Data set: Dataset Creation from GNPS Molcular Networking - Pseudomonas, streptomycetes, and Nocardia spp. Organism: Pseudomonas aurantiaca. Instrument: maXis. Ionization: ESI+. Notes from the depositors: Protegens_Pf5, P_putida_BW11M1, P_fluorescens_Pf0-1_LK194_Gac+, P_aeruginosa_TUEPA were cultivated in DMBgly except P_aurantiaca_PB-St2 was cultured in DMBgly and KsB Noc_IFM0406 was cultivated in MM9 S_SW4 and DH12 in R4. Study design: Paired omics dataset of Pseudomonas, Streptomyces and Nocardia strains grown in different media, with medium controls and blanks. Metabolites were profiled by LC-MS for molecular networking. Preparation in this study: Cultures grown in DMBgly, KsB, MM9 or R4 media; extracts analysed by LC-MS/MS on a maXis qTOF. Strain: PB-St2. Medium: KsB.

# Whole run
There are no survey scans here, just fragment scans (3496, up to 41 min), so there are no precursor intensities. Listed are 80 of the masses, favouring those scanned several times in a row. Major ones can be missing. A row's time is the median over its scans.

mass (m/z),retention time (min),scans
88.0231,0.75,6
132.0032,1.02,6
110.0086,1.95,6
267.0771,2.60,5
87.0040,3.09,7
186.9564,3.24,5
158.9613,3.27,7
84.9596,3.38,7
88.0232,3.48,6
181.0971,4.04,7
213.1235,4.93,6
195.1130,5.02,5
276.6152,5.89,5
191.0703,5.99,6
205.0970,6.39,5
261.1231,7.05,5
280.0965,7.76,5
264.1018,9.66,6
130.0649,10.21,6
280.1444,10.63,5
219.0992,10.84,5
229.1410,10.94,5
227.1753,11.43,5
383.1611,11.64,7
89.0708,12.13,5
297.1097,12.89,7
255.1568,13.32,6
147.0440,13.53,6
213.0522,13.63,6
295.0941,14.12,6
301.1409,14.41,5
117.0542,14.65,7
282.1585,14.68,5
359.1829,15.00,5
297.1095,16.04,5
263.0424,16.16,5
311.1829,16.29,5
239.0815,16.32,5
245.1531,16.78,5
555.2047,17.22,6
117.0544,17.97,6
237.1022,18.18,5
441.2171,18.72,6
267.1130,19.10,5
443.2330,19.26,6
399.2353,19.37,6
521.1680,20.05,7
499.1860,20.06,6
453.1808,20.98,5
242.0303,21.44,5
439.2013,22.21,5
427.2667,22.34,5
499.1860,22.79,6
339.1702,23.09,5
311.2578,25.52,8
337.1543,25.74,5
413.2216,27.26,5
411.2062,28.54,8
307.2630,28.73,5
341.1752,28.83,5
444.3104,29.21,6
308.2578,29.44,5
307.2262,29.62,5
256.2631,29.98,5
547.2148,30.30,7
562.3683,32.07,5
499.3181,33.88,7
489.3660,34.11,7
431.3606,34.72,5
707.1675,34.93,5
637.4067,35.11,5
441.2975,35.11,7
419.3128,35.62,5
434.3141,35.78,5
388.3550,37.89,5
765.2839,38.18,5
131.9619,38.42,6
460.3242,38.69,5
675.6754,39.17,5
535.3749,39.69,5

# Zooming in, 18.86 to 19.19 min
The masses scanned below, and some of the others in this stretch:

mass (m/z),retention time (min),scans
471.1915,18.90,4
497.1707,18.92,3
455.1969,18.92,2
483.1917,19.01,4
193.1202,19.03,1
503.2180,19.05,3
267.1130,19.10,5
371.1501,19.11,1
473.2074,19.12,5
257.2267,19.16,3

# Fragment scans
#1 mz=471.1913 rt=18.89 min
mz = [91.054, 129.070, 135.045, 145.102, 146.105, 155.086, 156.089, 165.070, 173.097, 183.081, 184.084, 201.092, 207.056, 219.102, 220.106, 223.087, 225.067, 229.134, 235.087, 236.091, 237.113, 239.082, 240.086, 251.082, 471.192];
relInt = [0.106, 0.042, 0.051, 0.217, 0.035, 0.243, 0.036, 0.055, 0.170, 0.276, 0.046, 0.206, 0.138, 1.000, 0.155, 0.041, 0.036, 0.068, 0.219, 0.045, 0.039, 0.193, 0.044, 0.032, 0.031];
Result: Ion formula probably C28H27N2O5+.
Peak assignments:
  91.054 C7H7+
  129.070 C10H9+
  135.045 C8H7O2+
  145.102 C11H13+
  155.086 C12H11+
  165.070 C13H9+
  173.097 C12H13O+
  183.081 C13H11O+
  201.092 C13H13O2+
  207.056 C13H7N2O+
  219.102 C13H15O3+
  223.087 C14H11N2O+
  229.134 C14H17N2O+
  235.087 C15H11N2O+
  239.082 C14H11N2O2+
  471.192 C28H27N2O5+ (precursor)

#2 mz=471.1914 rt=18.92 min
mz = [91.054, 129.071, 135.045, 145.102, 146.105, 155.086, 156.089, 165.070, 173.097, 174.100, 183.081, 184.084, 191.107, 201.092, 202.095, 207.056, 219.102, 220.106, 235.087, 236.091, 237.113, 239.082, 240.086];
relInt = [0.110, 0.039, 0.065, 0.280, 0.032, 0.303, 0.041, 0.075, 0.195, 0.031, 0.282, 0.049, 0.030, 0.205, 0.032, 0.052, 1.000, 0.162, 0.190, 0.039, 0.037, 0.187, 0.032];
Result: Ion formula probably C28H27N2O5+.
Peak assignments:
  91.054 C7H7+
  135.045 C8H7O2+
  145.102 C11H13+
  155.086 C12H11+
  165.070 C13H9+
  173.097 C12H13O+
  183.081 C13H11O+
  201.092 C13H13O2+
  207.056 C13H7N2O+
  219.102 C13H15O3+
  235.087 C15H11N2O+
  239.082 C14H11N2O2+

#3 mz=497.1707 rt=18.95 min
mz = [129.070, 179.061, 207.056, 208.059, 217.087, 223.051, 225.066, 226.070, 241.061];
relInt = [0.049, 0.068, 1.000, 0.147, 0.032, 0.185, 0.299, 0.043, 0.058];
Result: Tentative formulas, best first: C24H30N2NaO6S+ 0.10. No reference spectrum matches.

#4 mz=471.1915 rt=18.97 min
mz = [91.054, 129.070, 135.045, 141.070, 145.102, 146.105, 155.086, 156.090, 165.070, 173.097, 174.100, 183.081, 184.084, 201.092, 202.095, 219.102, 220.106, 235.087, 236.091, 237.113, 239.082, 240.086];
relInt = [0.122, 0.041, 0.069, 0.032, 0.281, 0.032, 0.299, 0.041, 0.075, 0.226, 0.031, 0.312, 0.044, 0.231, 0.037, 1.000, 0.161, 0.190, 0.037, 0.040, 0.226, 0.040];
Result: Ion formula probably C28H27N2O5+.
Peak assignments:
  91.054 C7H7+
  129.070 C10H9+
  135.045 C8H7O2+
  145.102 C11H13+
  155.086 C12H11+
  165.070 C13H9+
  173.097 C12H13O+
  183.081 C13H11O+
  201.092 C13H13O2+
  219.102 C13H15O3+
  235.087 C15H11N2O+
  239.082 C14H11N2O2+

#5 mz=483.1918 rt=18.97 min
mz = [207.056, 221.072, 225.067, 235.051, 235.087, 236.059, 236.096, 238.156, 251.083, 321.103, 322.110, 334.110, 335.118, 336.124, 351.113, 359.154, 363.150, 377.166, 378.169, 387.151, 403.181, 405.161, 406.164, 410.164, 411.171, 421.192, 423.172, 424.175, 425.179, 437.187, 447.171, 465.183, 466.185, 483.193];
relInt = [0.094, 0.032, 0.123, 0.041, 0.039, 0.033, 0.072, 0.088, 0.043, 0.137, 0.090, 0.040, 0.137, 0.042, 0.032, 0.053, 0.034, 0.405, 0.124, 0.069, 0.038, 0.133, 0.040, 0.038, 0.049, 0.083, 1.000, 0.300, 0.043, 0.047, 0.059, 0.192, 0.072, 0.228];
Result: Likely formula C29H26N2O5 ([M+H]+, ion C29H27N2O5+).
Peak assignments:
  207.056 C13H7N2O+
  225.067 C13H9N2O2+
  251.083 C15H11N2O2+
  321.103 C22H13N2O+
  335.118 C23H15N2O+
  359.154 C26H19N2+
  377.166 C26H21N2O+
  387.151 C27H19N2O+
  405.161 C27H21N2O2+ loss of C2H6O3
  411.171 C26H23N2O3+ loss of C3H4O2
  421.192 C28H25N2O2+ loss of CH2O3
  423.172 C27H23N2O3+ loss of C2H4O2
  437.187 C28H25N2O3+ loss of CH2O2
  447.171 C29H23N2O3+ loss of 2 H2O
  465.183 C29H25N2O4+ loss of H2O
  483.193 C29H27N2O5+ (precursor)

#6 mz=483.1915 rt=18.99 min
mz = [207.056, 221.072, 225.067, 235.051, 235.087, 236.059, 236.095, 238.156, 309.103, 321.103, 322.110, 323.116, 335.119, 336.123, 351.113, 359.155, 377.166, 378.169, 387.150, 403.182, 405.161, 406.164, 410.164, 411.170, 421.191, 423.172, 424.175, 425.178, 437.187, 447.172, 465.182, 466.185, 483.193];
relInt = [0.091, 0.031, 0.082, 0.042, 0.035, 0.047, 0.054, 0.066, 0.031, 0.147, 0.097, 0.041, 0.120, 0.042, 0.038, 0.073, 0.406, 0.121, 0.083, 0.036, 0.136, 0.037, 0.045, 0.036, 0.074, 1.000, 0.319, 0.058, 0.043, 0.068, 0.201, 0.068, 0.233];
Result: Likely formula C29H26N2O5 ([M+H]+, ion C29H27N2O5+).
Peak assignments:
  207.056 C13H7N2O+
  225.067 C13H9N2O2+
  321.103 C22H13N2O+
  335.119 C23H15N2O+
  359.155 C26H19N2+
  377.166 C26H21N2O+
  387.150 C27H19N2O+
  405.161 C27H21N2O2+ loss of C2H6O3
  421.191 C28H25N2O2+ loss of CH2O3
  423.172 C27H23N2O3+ loss of C2H4O2
  437.187 C28H25N2O3+ loss of CH2O2
  447.172 C29H23N2O3+ loss of 2 H2O
  465.182 C29H25N2O4+ loss of H2O
  483.193 C29H27N2O5+ (precursor)

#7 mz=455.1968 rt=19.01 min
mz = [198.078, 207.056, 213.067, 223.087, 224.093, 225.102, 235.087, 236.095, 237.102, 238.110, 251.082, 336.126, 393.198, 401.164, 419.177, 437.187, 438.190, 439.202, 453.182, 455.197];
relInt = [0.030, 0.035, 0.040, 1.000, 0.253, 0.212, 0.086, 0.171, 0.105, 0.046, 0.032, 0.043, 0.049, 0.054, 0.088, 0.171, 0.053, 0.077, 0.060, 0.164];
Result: Ion formula probably C28H27N2O4+. This ion alone may not settle the call.
Peak assignments:
  223.087 C14H11N2O+
  225.102 C14H13N2O+
  235.087 C15H11N2O+
  236.095 C15H12N2O+•
  237.102 C15H13N2O+
  393.198 C27H25N2O+ loss of CH2O3
  401.164 C28H21N2O+ loss of 3 H2O
  419.177 C28H23N2O2+ loss of 2 H2O
  437.187 C28H25N2O3+ loss of H2O
  455.197 C28H27N2O4+ (precursor)

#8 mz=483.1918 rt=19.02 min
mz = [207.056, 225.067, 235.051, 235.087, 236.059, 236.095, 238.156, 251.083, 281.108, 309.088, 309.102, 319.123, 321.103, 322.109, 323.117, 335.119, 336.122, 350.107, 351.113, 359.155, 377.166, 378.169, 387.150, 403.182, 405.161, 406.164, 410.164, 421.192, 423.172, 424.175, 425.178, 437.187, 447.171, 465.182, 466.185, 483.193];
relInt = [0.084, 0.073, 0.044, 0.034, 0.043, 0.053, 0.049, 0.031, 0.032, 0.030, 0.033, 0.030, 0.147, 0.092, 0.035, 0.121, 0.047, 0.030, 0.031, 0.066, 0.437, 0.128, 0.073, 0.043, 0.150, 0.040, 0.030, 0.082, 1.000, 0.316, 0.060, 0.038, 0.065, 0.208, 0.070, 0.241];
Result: Likely formula C29H26N2O5 ([M+H]+, ion C29H27N2O5+).
Peak assignments:
  207.056 C13H7N2O+
  225.067 C13H9N2O2+
  321.103 C22H13N2O+
  322.109 C19H16NO4+
  335.119 C23H15N2O+
  359.155 C26H19N2+
  377.166 C26H21N2O+
  387.150 C27H19N2O+
  403.182 C28H23N2O+ loss of CH4O4
  405.161 C27H21N2O2+ loss of C2H6O3
  421.192 C28H25N2O2+ loss of CH2O3
  423.172 C27H23N2O3+ loss of C2H4O2
  447.171 C29H23N2O3+ loss of 2 H2O
  465.182 C29H25N2O4+ loss of H2O
  483.193 C29H27N2O5+ (precursor)

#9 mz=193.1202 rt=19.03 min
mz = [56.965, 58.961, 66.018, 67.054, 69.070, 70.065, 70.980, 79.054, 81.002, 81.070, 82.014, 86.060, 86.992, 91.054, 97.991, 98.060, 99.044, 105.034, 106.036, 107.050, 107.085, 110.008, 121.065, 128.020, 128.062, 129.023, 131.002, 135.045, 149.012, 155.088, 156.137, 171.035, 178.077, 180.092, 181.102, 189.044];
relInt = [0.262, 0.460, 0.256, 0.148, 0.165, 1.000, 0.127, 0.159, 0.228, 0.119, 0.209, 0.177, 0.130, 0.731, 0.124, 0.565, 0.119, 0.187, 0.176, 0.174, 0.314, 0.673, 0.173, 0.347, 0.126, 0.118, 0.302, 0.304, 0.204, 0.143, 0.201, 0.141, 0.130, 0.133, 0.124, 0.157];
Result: Small ions: 121.065 C8H9O+, 107.085 C8H11+, 99.044 C5H7O2+, 91.054 C7H7+, 86.060 C4H8NO+, 81.070 C6H9+, 70.065 C4H8N+, 69.070 C5H9+. Formula: undetermined. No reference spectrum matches.

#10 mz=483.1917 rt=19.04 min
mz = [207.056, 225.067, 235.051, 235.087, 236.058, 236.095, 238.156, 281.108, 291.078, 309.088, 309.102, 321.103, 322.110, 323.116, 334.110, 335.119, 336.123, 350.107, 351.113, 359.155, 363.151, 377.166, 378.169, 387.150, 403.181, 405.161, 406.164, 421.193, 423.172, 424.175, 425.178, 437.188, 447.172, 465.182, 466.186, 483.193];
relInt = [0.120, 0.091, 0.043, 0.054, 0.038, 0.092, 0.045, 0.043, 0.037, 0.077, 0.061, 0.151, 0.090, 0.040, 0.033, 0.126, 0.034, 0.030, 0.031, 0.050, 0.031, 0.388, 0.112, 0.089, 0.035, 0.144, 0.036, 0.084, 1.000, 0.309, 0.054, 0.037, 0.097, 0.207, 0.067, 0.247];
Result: Likely formula C29H26N2O5 ([M+H]+, ion C29H27N2O5+).
Peak assignments:
  207.056 C13H7N2O+
  225.067 C13H9N2O2+
  235.087 C15H11N2O+
  281.108 C20H13N2+
  309.088 C17H13N2O4+
  321.103 C22H13N2O+
  335.119 C23H15N2O+
  359.155 C26H19N2+
  377.166 C26H21N2O+
  387.150 C27H19N2O+
  405.161 C27H21N2O2+ loss of C2H6O3
  421.193 C28H25N2O2+ loss of CH2O3
  423.172 C27H23N2O3+ loss of C2H4O2
  447.172 C29H23N2O3+ loss of 2 H2O
  465.182 C29H25N2O4+ loss of H2O
  483.193 C29H27N2O5+ (precursor)

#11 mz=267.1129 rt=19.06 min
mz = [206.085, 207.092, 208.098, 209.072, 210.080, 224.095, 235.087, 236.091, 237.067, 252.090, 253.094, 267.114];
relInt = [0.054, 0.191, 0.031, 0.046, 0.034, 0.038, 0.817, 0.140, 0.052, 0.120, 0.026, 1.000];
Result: Likely formula C16H14N2O2 ([M+H]+, ion C16H15N2O2+).
Peak assignments:
  207.092 C14H11N2+ loss of C2H4O2
  209.072 C13H9N2O+ loss of C3H6O
  235.087 C15H11N2O+ loss of CH4O
  237.067 C14H9N2O2+ loss of C2H6
  252.090 C15H12N2O2+•
  267.114 C16H15N2O2+ (precursor)

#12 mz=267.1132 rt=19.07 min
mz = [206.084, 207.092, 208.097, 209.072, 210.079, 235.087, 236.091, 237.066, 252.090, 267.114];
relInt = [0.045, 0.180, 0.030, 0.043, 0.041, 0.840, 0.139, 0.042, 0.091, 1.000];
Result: Likely formula C16H14N2O2 ([M+H]+, ion C16H15N2O2+).
Peak assignments:
  207.092 C14H11N2+ loss of C2H4O2
  209.072 C13H9N2O+ loss of C3H6O
  235.087 C15H11N2O+ loss of CH4O
  237.066 C14H9N2O2+ loss of C2H6
  252.090 C15H12N2O2+•
  267.114 C16H15N2O2+ (precursor)

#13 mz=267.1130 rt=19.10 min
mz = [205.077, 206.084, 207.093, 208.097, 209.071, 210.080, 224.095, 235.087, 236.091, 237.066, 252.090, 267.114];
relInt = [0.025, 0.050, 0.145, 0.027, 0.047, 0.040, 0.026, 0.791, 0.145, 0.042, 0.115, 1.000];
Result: Likely formula C16H14N2O2 ([M+H]+, ion C16H15N2O2+).
Peak assignments:
  207.093 C14H11N2+ loss of C2H4O2
  209.071 C13H9N2O+ loss of C3H6O
  235.087 C15H11N2O+ loss of CH4O
  237.066 C14H9N2O2+ loss of C2H6
  252.090 C15H12N2O2+•
  267.114 C16H15N2O2+ (precursor)

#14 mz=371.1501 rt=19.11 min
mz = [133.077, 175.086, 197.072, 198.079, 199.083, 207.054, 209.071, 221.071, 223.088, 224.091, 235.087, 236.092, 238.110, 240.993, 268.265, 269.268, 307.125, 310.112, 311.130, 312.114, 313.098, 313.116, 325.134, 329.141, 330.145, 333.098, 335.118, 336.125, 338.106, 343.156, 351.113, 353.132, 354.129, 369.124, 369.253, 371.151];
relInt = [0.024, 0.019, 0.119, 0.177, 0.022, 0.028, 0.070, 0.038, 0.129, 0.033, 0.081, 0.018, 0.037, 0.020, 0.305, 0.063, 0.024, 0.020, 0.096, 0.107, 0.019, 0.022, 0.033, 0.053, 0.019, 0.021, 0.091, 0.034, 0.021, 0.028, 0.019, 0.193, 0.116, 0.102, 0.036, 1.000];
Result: Precursor loses C2H2O to 329.141, C2H4O2 to 311.130. Small ions: 133.077 C8H9N2+. Formula: undetermined. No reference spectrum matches.

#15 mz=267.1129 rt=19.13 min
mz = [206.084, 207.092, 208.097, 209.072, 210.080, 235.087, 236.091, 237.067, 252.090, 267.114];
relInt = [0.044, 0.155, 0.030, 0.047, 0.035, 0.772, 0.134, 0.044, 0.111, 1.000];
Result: Likely formula C16H14N2O2 ([M+H]+, ion C16H15N2O2+).
Peak assignments:
  207.092 C14H11N2+ loss of C2H4O2
  209.072 C13H9N2O+ loss of C3H6O
  235.087 C15H11N2O+ loss of CH4O
  237.067 C14H9N2O2+ loss of C2H6
  252.090 C15H12N2O2+•
  267.114 C16H15N2O2+ (precursor)

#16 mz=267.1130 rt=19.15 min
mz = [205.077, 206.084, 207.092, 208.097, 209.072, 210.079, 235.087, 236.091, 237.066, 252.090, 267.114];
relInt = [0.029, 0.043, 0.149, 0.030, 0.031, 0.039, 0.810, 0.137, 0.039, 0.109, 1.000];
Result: Likely formula C16H14N2O2 ([M+H]+, ion C16H15N2O2+).
Peak assignments:
  207.092 C14H11N2+ loss of C2H4O2
  235.087 C15H11N2O+ loss of CH4O
  237.066 C14H9N2O2+ loss of C2H6
  252.090 C15H12N2O2+•
  267.114 C16H15N2O2+ (precursor)

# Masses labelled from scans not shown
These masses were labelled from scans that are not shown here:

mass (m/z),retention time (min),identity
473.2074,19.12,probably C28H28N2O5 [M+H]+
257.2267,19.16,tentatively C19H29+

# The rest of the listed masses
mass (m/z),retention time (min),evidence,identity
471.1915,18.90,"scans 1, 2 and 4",tentatively C28H27N2O5+
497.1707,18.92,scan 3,unassigned
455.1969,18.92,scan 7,tentatively C28H27N2O4+
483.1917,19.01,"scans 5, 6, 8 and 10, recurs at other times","probably C29H26N2O5 [M+H]+ (perhaps background, or a peak's tail)"
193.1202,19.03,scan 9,unassigned
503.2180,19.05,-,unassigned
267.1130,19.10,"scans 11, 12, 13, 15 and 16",probably C16H14N2O2 [M+H]+
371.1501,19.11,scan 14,unassigned